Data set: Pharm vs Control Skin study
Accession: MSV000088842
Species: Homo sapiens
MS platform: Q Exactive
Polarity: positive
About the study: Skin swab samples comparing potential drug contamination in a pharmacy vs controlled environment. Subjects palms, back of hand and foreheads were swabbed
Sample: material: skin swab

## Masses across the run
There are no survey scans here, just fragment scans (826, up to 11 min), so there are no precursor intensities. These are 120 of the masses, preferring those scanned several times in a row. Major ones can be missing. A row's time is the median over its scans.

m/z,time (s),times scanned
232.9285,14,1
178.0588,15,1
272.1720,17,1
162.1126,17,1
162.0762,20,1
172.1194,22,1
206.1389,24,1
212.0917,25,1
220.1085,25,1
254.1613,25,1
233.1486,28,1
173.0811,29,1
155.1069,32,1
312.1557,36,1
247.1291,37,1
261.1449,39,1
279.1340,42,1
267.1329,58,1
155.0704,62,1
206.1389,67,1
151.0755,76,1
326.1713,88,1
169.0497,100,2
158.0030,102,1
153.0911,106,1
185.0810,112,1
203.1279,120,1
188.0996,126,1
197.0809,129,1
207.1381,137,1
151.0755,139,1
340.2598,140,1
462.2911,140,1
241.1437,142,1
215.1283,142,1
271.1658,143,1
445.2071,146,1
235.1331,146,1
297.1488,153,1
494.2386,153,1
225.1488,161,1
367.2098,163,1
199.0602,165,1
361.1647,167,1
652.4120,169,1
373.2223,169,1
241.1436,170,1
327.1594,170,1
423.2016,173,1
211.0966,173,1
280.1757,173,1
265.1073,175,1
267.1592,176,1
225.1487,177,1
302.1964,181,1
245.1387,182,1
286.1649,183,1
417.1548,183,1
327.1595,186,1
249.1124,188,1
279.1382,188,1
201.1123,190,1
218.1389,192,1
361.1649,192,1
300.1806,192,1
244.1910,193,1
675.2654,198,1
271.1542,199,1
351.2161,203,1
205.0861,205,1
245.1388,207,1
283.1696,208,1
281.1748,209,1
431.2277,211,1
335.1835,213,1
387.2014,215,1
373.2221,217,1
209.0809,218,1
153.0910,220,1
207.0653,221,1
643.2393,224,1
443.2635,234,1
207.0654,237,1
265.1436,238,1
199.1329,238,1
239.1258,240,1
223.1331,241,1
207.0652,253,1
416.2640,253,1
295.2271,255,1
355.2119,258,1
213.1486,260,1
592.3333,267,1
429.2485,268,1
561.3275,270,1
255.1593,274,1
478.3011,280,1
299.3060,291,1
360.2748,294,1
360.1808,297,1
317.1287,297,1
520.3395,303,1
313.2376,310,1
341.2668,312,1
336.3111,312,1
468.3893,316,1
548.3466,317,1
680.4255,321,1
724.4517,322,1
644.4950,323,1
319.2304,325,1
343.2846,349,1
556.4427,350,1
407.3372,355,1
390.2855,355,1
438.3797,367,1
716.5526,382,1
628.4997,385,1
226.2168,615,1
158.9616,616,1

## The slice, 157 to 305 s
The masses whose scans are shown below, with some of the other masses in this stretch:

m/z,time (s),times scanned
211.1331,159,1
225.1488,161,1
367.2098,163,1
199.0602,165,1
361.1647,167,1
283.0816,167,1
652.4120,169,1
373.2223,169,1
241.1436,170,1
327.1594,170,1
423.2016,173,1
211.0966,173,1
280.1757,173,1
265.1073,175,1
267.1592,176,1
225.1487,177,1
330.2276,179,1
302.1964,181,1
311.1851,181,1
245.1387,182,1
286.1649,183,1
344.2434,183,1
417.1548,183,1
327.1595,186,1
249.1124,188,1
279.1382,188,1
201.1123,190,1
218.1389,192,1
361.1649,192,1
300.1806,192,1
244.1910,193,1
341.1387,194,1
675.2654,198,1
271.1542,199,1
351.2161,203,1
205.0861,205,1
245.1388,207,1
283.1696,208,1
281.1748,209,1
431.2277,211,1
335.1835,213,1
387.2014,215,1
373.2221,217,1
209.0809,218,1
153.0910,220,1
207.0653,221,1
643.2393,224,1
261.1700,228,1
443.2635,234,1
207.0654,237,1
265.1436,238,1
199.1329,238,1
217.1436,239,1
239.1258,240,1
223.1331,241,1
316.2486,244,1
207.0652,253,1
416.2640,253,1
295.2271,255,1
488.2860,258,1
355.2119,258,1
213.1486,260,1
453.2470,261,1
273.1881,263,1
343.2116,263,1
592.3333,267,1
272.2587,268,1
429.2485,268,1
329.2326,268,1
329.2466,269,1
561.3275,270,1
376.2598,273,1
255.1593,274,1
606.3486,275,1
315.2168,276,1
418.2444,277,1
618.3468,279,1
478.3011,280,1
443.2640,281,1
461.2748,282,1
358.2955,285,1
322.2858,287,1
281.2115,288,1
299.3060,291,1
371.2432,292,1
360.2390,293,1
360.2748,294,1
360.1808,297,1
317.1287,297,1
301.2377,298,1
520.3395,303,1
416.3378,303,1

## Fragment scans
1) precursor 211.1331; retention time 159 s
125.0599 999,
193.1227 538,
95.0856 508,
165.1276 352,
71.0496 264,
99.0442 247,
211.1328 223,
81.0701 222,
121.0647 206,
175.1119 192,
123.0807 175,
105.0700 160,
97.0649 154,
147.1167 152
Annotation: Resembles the [M+H-H2O]+ spectrum of 5-(6-Methyl-6-hydroxyheptyl)furan-2(5H)-one (CC(C)(O)CCCCCC1C=CC(=O)O1, m/z 195.1380); the precursor differs by +O. Ion formula C12H19O3+. Treat the relationship as a lead only.
Peaks: 71.0496 C4H7O+; 81.0701 C6H9+; 95.0856 C7H11+; 97.0649 C6H9O+; 99.0442 C5H7O2+; 105.0700 C8H9+; 121.0647 C8H9O+ (C4H10O2 lost); 123.0807 C8H11O+ (C4H8O2 lost); 125.0599 C7H9O2+ (C5H10O lost); 147.1167 C11H15+ (CH2O2 + H2O lost); 165.1276 C11H17O+ (CH2O2 lost); 175.1119 C12H15O+ (2 H2O lost); 193.1227 C12H17O2+ (H2O lost); 211.1328 precursor

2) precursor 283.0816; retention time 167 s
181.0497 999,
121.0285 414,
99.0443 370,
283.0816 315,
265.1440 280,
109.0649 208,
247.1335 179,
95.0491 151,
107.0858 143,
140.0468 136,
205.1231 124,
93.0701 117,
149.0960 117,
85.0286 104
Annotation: Tentative composition C13H15O7+.
Peaks: 85.0286 C4H5O2+; 93.0701 C7H9+; 95.0491 C6H7O+; 99.0443 C5H7O2+; 107.0858 C8H11+; 109.0649 C7H9O+; 121.0285 C7H5O2+; 140.0468 C7H8O3+•; 149.0960 C10H13O+; 181.0497 C9H9O4+; 283.0816 precursor

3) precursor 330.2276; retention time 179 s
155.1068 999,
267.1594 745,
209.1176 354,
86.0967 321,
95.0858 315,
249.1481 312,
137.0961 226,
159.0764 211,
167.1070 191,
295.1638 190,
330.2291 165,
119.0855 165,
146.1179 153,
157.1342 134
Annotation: The ion is C17H32NO5+.
Peaks: 95.0858 C7H11+; 119.0855 C9H11+; 137.0961 C9H13O+; 155.1068 C9H15O2+; 167.1070 C10H15O2+; 249.1481 C15H21O3+; 267.1594 C15H23O4+; 330.2291 precursor

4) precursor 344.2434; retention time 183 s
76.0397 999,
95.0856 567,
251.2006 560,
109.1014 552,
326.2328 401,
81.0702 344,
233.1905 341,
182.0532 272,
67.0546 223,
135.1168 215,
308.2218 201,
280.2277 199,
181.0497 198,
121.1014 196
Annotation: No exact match. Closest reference: 3-hydroxyhexadecanoyl glycine, CCCCCCCCCCCCCC(O)CC(=O)NCC(=O)O ([M+H]+ 330.2639), shifted by +13.9793 (+O -H2). Formula C18H33NO5, [M+H]+. Treat the relationship as a lead only.
Peaks: 67.0546 C5H7+; 76.0397 C2H6NO2+; 81.0702 C6H9+; 95.0856 C7H11+; 109.1014 C8H13+; 121.1014 C9H13+; 135.1168 C10H15+; 233.1905 C16H25O+; 251.2006 C16H27O2+ (C2H7NO3 lost); 280.2277 C17H30NO2+ (CH2O2 + H2O lost); 326.2328 C18H32NO4+ (H2O lost)

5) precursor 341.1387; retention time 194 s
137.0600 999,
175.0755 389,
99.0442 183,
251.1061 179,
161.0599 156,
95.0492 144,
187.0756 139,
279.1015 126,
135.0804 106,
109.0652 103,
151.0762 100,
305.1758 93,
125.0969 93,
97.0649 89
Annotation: The ion is C20H21O5+.
Peaks: 95.0492 C6H7O+; 97.0649 C6H9O+; 99.0442 C5H7O2+; 109.0652 C7H9O+; 125.0969 C8H13O+; 135.0804 C9H11O+; 137.0600 C8H9O2+; 151.0762 C9H11O2+; 161.0599 C10H9O2+; 175.0755 C11H11O2+; 187.0756 C12H11O2+; 251.1061 C17H15O2+ (C3H6O3 lost); 279.1015 C18H15O3+ (C2H6O2 lost)
Candidates for C20H22O6 [M+H-H2O]+, with the chance of each: pinoresinol, COc1cc(C2OCC3C(c4ccc(O)c(OC)c4)OCC23)ccc1O 0.20; other 0.80

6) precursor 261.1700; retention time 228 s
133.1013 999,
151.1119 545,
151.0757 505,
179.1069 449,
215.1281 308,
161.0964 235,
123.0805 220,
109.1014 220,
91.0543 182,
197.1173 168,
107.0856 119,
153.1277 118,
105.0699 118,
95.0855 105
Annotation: Likely formula C13H24O5 ([M+H]+, ion C13H25O5+).
Peaks: 91.0543 C7H7+; 95.0855 C7H11+; 105.0699 C8H9+; 107.0856 C8H11+; 109.1014 C8H13+; 123.0805 C8H11O+; 133.1013 C10H13+; 151.1119 C10H15O+; 153.1277 C10H17O+; 161.0964 C11H13O+; 179.1069 C11H15O2+; 197.1173 C11H17O3+; 215.1281 C11H19O4+ (C2H6O lost)

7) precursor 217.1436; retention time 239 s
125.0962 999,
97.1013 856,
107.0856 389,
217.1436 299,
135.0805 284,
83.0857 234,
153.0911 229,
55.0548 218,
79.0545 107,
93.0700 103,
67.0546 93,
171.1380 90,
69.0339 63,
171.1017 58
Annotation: Tentatively azelaic acid monoethyl ester, CCOC(=O)CCCCCCCC(=O)O or a related isomer (C11H20O4, [M+H]+).
Peaks: 55.0548 C4H7+; 67.0546 C5H7+; 69.0339 C4H5O+; 79.0545 C6H7+; 83.0857 C6H11+; 93.0700 C7H9+; 97.1013 C7H13+; 107.0856 C8H11+; 125.0962 C8H13O+ (C3H8O3 lost); 135.0805 C9H11O+; 153.0911 C9H13O2+; 171.1017 C9H15O3+ (C2H6O lost); 171.1380 C10H19O2+ (CH2O2 lost); 217.1436 precursor
Candidates for C11H20O4 [M+H]+, with the chance of each: azelaic acid monoethyl ester, CCOC(=O)CCCCCCCC(=O)O 0.47; Undecanedioic acid, O=C(O)CCCCCCCCCC(=O)O 0.03; other 0.50

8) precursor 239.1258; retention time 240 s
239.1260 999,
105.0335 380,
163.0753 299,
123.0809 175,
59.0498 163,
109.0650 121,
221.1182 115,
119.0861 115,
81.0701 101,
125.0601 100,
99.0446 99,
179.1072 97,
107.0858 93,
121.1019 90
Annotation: Elutes with scan 7, and the two masses fit one molecule, C11H20O4, as [M+H]+ there and [M+Na]+ here. That would make the ion C11H20NaO4+.
Peaks: 59.0498 C3H7O+; 81.0701 C6H9+; 99.0446 C5H7O2+; 105.0335 C7H5O+; 107.0858 C8H11+; 109.0650 C7H9O+; 119.0861 C9H11+; 121.1019 C9H13+; 123.0809 C8H11O+; 125.0601 C7H9O2+; 179.1072 C11H15O2+; 239.1260 precursor

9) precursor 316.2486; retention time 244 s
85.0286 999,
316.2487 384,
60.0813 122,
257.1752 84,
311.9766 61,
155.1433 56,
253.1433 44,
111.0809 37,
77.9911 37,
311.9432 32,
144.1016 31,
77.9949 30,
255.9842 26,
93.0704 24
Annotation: [M+H]+ of CAR 10:0, C17H33NO4; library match, given at the level the spectrum supports. Belongs to acylcarnitine.
Peaks: 60.0813 C3H10N+; 85.0286 C4H5O2+; 144.1016 C7H14NO2+; 155.1433 C10H19O+; 257.1752 C14H25O4+ (C3H9N lost); 316.2487 precursor

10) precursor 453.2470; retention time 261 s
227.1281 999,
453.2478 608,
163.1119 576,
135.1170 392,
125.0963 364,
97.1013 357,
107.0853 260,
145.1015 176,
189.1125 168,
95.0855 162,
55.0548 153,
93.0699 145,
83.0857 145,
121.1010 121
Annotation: Tentative composition C24H37O8+. This ion alone may not settle the call.
Peaks: 55.0548 C4H7+; 83.0857 C6H11+; 93.0699 C7H9+; 95.0855 C7H11+; 97.1013 C7H13+; 107.0853 C8H11+; 121.1010 C9H13+; 125.0963 C8H13O+; 135.1170 C10H15+; 145.1015 C11H13+; 163.1119 C11H15O+; 189.1125 C9H17O4+; 227.1281 C12H19O4+; 453.2478 precursor

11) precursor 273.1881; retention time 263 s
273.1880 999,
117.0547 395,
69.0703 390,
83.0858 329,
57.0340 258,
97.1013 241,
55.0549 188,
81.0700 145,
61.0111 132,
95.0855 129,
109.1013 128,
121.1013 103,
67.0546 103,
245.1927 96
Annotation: Neutral losses: CO to 245.1927. Small ions: 109.1013 C8H13+, 97.1013 C7H13+, 95.0855 C7H11+, 83.0858 C6H11+, 81.0700 C6H9+, 69.0703 C5H9+, 67.0546 C5H7+. No confident formula. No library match.

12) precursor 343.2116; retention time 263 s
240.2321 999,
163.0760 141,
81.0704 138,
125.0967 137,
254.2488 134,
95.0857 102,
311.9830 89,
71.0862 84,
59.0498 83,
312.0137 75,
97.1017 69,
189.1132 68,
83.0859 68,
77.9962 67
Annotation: Tentative composition C18H31O6+. This ion alone may not settle the call. Some main peaks are unassigned, so the spectrum may be mixed.

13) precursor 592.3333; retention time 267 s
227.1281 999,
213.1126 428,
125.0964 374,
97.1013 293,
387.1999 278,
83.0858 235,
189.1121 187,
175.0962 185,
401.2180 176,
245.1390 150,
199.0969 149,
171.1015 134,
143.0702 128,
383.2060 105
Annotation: Tentative composition C28H50NO12+.
Peaks: 83.0858 C6H11+; 97.1013 C7H13+; 125.0964 C8H13O+; 143.0702 C7H11O3+; 171.1015 C9H15O3+; 175.0962 C8H15O4+; 189.1121 C9H17O4+; 199.0969 C10H15O4+; 213.1126 C11H17O4+; 227.1281 C12H19O4+; 245.1390 C12H21O5+; 383.2060 C20H31O7+; 401.2180 C20H33O8+

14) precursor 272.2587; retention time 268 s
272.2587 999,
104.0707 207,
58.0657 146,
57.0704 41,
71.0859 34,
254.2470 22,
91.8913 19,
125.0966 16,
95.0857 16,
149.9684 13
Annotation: Likely 2-(Dodecyldimethylammonio)acetate, CCCCCCCCCCCC[N+](C)(C)CC(=O)[O-] or a close isomer (C16H33NO2, [M+H]+). Likely class: Carboxylic acids and derivatives.
Peaks: 57.0704 C4H9+; 58.0657 C3H8N+; 71.0859 C5H11+; 95.0857 C7H11+; 104.0707 C4H10NO2+; 125.0966 C8H13O+; 272.2587 precursor

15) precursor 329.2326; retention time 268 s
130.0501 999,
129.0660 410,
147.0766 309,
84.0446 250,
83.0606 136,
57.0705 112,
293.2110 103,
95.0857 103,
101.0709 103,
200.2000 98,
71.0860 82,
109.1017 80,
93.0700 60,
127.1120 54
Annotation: The ion is C18H33O5+. A better scan would help confirm this. Some main peaks are unassigned, so the spectrum may be mixed.

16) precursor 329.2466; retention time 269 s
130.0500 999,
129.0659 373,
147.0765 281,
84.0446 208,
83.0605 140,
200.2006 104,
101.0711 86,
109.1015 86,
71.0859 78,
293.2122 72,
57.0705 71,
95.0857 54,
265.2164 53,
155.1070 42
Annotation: Small ions: 129.0659 C5H9N2O2+, 109.1015 C8H13+, 101.0711 C4H9N2O+, 95.0857 C7H11+, 84.0446 C4H6NO+, 83.0605 C4H7N2+, 71.0859 C5H11+. Possible markers: 84.0446 (glutamate or glutamine fragment). No confident formula. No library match.

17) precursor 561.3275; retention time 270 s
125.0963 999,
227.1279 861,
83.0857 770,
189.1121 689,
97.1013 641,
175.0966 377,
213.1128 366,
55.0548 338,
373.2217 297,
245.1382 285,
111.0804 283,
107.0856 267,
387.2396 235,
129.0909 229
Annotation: Tentative composition C28H49O11+.
Peaks: 55.0548 C4H7+; 83.0857 C6H11+; 97.1013 C7H13+; 107.0856 C8H11+; 111.0804 C7H11O+; 125.0963 C8H13O+; 129.0909 C7H13O2+; 175.0966 C8H15O4+; 189.1121 C9H17O4+; 213.1128 C11H17O4+; 227.1279 C12H19O4+; 245.1382 C12H21O5+; 373.2217 C19H33O7+

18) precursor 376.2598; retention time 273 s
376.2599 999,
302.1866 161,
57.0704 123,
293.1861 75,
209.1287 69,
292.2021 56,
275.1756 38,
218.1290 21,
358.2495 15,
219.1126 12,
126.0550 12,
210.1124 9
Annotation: [M+H]+ of C21H33N3O3, probably CC(C)(C)C(=O)Nc1cc(NC(=O)C(C)(C)C)cc(NC(=O)C(C)(C)C)c1. Likely class: Benzene and substituted derivatives.
Peaks: 57.0704 C4H9+ (*C(C)(C)C); 126.0550 C6H8NO2+; 209.1287 C11H17N2O2+; 210.1124 C11H16NO3+; 218.1290 C12H16N3O+; 219.1126 C12H15N2O2+; 275.1756 C16H23N2O2+ (*c1cc(NC(=O)C(C)(C)C)cc(NC(=O)C(C)(C)C)c1); 292.2021 C16H26N3O2+ (*Nc1cc(NC(=O)C(C)(C)C)cc(NC(=O)C(C)(C)C)c1); 293.1861 C16H25N2O3+ (C5H9N lost); 302.1866 C17H24N3O2+ (C4H10O lost); 358.2495 C21H32N3O2+ (H2O lost); 376.2599 precursor
Candidates for C21H33N3O3 [M+H]+, with the chance of each: CC(C)(C)C(=O)Nc1cc(NC(=O)C(C)(C)C)cc(NC(=O)C(C)(C)C)c1 0.75; other 0.25

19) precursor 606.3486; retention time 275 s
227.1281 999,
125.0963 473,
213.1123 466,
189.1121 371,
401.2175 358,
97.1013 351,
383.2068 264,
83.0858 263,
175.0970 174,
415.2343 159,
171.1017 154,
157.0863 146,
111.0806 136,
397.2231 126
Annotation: Tentative composition C29H52NO12+.
Peaks: 83.0858 C6H11+; 97.1013 C7H13+; 111.0806 C7H11O+; 125.0963 C8H13O+; 157.0863 C8H13O3+; 171.1017 C9H15O3+; 175.0970 C8H15O4+; 189.1121 C9H17O4+; 213.1123 C11H17O4+; 227.1281 C12H19O4+; 383.2068 C20H31O7+; 397.2231 C21H33O7+; 401.2175 C20H33O8+; 415.2343 C21H35O8+

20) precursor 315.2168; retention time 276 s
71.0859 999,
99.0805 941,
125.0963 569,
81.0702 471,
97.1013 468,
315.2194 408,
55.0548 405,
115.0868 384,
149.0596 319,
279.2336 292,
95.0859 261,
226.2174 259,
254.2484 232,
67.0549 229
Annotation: The ion is C17H31O5+. This ion alone may not settle the call.
Peaks: 55.0548 C4H7+; 67.0549 C5H7+; 71.0859 C5H11+; 81.0702 C6H9+; 95.0859 C7H11+; 97.1013 C7H13+; 99.0805 C6H11O+; 125.0963 C8H13O+; 149.0596 C9H9O2+; 315.2194 precursor

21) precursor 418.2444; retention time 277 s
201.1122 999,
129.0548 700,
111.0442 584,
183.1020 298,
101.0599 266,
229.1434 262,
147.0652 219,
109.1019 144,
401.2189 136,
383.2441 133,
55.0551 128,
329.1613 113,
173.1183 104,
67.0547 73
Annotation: The ion is C20H36NO8+.
Peaks: 55.0551 C4H7+; 67.0547 C5H7+; 101.0599 C5H9O2+; 109.1019 C8H13+; 111.0442 C6H7O2+; 129.0548 C6H9O3+; 147.0652 C6H11O4+; 173.1183 C9H17O3+; 183.1020 C10H15O3+; 201.1122 C10H17O4+; 229.1434 C12H21O4+

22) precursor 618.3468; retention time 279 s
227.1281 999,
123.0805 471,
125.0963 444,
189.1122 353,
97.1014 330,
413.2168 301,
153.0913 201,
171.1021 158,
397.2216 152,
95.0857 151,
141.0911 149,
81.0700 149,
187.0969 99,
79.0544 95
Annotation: Small ions: 171.1021 C9H15O3+, 153.0913 C9H13O2+, 141.0911 C8H13O2+, 125.0963 C8H13O+, 123.0805 C8H11O+, 97.1014 C7H13+, 95.0857 C7H11+, 81.0700 C6H9+, 79.0544 C6H7+. No confident formula. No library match.

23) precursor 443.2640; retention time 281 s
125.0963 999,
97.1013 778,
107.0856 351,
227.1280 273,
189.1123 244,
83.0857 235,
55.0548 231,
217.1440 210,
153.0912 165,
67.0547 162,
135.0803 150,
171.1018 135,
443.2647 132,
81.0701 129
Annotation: Tentative composition C23H39O8+.
Peaks: 55.0548 C4H7+; 67.0547 C5H7+; 81.0701 C6H9+; 83.0857 C6H11+; 97.1013 C7H13+; 107.0856 C8H11+; 125.0963 C8H13O+; 135.0803 C9H11O+; 153.0912 C9H13O2+; 171.1018 C9H15O3+; 189.1123 C9H17O4+; 217.1440 C11H21O4+; 227.1280 C12H19O4+; 443.2647 precursor

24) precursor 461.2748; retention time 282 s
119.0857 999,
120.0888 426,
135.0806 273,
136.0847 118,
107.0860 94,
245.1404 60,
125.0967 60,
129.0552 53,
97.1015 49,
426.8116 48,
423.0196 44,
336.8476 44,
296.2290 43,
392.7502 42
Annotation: Likely formula C23H40O9 ([M+H]+, ion C23H41O9+). Likely class: Glycerolipids. A better scan would help confirm this.
Peaks: 97.1015 C7H13+; 107.0860 C8H11+; 119.0857 C9H11+; 125.0967 C8H13O+; 129.0552 C6H9O3+; 135.0806 C9H11O+

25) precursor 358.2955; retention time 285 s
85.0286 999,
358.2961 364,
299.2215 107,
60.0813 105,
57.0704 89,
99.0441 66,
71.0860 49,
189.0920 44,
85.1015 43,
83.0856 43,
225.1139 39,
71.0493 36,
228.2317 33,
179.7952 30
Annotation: CAR 13:0, C20H39NO4, [M+H]+; acylcarnitine by its class-specific fragments.
Peaks: 57.0704 C4H9+; 60.0813 C3H10N+; 71.0860 C5H11+; 83.0856 C6H11+; 85.0286 C4H5O2+; 85.1015 C6H13+; 99.0441 C5H7O2+; 299.2215 C17H31O4+ (C3H9N lost); 358.2961 precursor

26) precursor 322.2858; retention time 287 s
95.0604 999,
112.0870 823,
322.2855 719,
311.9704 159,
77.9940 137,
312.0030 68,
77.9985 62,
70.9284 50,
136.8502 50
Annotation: Likely formula C19H35N3O ([M+H]+, ion C19H36N3O+). Likely class: Fatty Acyls.
Peaks: 77.9985 C4NO+; 95.0604 C5H7N2+; 112.0870 C5H10N3+; 322.2855 precursor

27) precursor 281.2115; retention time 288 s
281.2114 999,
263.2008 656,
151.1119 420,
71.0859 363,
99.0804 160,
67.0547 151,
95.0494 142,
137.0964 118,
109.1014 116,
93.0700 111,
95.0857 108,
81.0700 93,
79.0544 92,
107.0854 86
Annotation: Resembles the [M+H-2H2O]+ spectrum of FA 18:2;O3 (m/z 293.2111); the precursor differs by -C. Ion formula C17H29O3+. The scaffold is a hypothesis.
Peaks: 67.0547 C5H7+; 71.0859 C5H11+; 79.0544 C6H7+; 81.0700 C6H9+; 93.0700 C7H9+; 95.0494 C6H7O+; 95.0857 C7H11+; 107.0854 C8H11+; 109.1014 C8H13+; 137.0964 C9H13O+; 151.1119 C10H15O+; 263.2008 C17H27O2+ (H2O lost); 281.2114 precursor

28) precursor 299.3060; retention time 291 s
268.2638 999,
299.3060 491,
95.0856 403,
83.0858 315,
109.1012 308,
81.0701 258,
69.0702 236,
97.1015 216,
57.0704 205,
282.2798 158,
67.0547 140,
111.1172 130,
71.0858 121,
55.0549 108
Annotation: Likely formula C18H38N2O ([M+H]+, ion C18H39N2O+).
Peaks: 55.0549 C4H7+; 57.0704 C4H9+; 67.0547 C5H7+; 69.0702 C5H9+; 71.0858 C5H11+; 81.0701 C6H9+; 83.0858 C6H11+; 95.0856 C7H11+; 97.1015 C7H13+; 109.1012 C8H13+; 111.1172 C8H15+; 268.2638 C17H34NO+ (CH5N lost); 282.2798 C18H36NO+ (NH3 lost); 299.3060 precursor
Candidates for C18H38N2O [M+H]+, with the chance of each: N-[3-(methylamino)propyl]tetradecanamide, CCCCCCCCCCCCCC(=O)NCCCNC 0.32; other 0.68

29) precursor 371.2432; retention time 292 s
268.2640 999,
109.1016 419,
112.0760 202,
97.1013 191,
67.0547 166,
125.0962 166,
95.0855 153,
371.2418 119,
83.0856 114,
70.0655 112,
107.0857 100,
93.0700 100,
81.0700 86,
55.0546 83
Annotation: Small ions: 125.0962 C8H13O+, 112.0760 C6H10NO+, 109.1016 C8H13+, 107.0857 C8H11+, 97.1013 C7H13+, 95.0855 C7H11+, 93.0700 C7H9+, 83.0856 C6H11+, 81.0700 C6H9+, 70.0655 C4H8N+, 67.0547 C5H7+, 55.0546 C4H7+. No confident formula. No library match.

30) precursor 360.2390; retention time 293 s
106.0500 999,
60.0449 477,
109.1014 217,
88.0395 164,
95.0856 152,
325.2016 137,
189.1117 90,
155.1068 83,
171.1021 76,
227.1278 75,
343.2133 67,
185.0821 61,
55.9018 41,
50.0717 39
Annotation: Likely formula C18H33NO6 ([M+H]+, ion C18H34NO6+). Likely class: Carboxylic acids and derivatives.
Peaks: 60.0449 C2H6NO+; 88.0395 C3H6NO2+; 95.0856 C7H11+; 106.0500 C3H8NO3+; 109.1014 C8H13+; 155.1068 C9H15O2+; 171.1021 C9H15O3+; 185.0821 C9H13O4+; 189.1117 C9H17O4+; 227.1278 C12H19O4+; 325.2016 C18H29O5+ (H2O + NH3 lost)
Candidates for C18H33NO6 [M+H]+, with the chance of each: O=C(O)CCCCCCCCCCCCCC(=O)NC(CO)C(=O)O (in silico) 0.19; other 0.81

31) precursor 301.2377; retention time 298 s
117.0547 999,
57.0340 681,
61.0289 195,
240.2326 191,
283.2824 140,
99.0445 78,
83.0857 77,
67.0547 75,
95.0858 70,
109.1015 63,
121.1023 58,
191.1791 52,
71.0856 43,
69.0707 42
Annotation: Likely formula C17H32O4 ([M+H]+, ion C17H33O4+).
Peaks: 57.0340 C3H5O+; 61.0289 C2H5O2+; 67.0547 C5H7+; 69.0707 C5H9+; 71.0856 C5H11+; 83.0857 C6H11+; 95.0858 C7H11+; 99.0445 C5H7O2+; 109.1015 C8H13+; 117.0547 C5H9O3+; 121.1023 C9H13+; 191.1791 C14H23+
Candidates for C17H32O4 [M+H]+, with the chance of each: CCCCCCCCCCCC1OCC2OCC(O)C2O1 0.12; CCCCCCCCCCCC1OCC(COC(C)=O)O1 (in silico) 0.04; other 0.84

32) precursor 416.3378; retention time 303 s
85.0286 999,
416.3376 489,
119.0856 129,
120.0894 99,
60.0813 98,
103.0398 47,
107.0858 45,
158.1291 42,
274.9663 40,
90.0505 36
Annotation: CAR 16:0;O, C23H45NO5, [M+H]+; acylcarnitine by its class-specific fragments.
Peaks: 60.0813 C3H10N+; 85.0286 C4H5O2+; 103.0398 C4H7O3+; 107.0858 C8H11+; 119.0856 C9H11+; 416.3376 precursor

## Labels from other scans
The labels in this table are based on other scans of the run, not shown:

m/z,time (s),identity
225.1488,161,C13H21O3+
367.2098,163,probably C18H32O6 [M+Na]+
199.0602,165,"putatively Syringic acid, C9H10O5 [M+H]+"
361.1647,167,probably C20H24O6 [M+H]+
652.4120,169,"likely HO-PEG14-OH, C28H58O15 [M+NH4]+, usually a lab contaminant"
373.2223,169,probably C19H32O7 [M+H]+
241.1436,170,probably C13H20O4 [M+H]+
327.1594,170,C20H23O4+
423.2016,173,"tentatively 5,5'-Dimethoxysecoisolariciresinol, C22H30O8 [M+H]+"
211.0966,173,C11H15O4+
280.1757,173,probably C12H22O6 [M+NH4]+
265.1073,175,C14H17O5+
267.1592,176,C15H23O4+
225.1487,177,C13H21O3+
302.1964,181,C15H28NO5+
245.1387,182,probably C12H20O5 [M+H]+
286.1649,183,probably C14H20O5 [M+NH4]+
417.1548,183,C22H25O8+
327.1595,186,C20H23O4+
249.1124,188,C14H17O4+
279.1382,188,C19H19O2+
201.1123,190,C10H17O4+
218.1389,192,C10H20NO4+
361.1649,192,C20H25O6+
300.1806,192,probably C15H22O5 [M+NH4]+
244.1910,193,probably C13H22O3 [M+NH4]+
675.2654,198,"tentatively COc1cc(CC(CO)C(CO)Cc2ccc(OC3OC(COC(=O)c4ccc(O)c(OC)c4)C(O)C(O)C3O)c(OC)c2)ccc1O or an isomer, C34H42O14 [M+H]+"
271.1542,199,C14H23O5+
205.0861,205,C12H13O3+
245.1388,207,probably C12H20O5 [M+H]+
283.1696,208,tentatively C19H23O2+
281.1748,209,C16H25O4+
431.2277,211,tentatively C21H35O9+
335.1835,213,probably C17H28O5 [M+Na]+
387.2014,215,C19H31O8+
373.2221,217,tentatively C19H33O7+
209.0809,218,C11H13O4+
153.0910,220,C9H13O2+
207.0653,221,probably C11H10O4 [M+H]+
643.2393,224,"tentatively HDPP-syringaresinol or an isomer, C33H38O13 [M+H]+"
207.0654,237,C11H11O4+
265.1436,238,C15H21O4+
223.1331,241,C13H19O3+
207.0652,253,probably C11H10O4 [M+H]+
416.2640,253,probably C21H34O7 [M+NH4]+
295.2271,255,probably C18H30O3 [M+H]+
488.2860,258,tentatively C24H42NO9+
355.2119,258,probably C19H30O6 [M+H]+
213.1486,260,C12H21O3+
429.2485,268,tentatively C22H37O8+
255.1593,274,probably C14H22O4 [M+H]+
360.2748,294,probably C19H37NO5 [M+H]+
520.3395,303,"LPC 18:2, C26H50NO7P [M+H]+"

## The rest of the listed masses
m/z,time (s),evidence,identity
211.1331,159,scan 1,C12H19O3+
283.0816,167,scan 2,tentatively C13H15O7+
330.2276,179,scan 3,C17H32NO5+
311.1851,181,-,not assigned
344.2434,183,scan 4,probably C18H33NO5 [M+H]+
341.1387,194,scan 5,C20H21O5+
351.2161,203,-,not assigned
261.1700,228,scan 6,probably C13H24O5 [M+H]+
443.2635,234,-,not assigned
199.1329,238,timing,probably [M+H-H2O]+ of the molecule that gives 217.1436 (tentatively azelaic acid monoethyl ester or an isomer)
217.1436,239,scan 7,"tentatively azelaic acid monoethyl ester or an isomer, C11H20O4 [M+H]+"
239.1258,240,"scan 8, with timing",probably [M+Na]+ of the molecule that gives 217.1436 (tentatively azelaic acid monoethyl ester or an isomer)
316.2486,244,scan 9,"putatively CAR 10:0, C17H33NO4 [M+H]+"
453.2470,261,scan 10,tentatively C24H37O8+
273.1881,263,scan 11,not assigned
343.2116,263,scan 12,tentatively C18H31O6+ (the spectrum may be mixed)
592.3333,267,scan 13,tentatively C28H50NO12+
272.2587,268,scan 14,"likely 2-(Dodecyldimethylammonio)acetate or an isomer, C16H33NO2 [M+H]+, usually a lab contaminant"
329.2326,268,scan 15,probably C18H33O5+ (the spectrum may be mixed)
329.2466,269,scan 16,not assigned
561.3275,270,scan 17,tentatively C28H49O11+
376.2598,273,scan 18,"likely CC(C)(C)C(=O)Nc1cc(NC(=O)C(C)(C)C)cc(NC(=O)C(C)(C)C)c1, C21H33N3O3 [M+H]+, usually a lab contaminant"
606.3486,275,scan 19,tentatively C29H52NO12+
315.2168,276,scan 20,probably C17H31O5+
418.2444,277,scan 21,C20H36NO8+
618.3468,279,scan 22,not assigned
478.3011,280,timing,probably [M+NH4]+ of the molecule that gives 461.2748 (C23H40O9)
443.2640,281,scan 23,tentatively C23H39O8+
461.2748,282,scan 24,probably C23H40O9 [M+H]+
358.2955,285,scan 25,"CAR 13:0, C20H39NO4 [M+H]+"
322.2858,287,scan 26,probably C19H35N3O [M+H]+
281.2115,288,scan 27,C17H29O3+
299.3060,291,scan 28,probably C18H38N2O [M+H]+
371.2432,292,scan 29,not assigned
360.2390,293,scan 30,probably C18H33NO6 [M+H]+
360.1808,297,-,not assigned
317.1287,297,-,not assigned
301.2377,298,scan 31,probably C17H32O4 [M+H]+
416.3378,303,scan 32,"CAR 16:0;O, C23H45NO5 [M+H]+"

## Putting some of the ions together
- At 239 s, 3 masses probably come from one molecule, tentatively azelaic acid monoethyl ester or an isomer (C11H20O4): 217.1436 [M+H]+, 239.1258 [M+Na]+ and 199.1329 [M+H-H2O]+.
- At 282 s, 2 masses probably come from one molecule, C23H40O9: 461.2748 [M+H]+ and 478.3011 [M+NH4]+.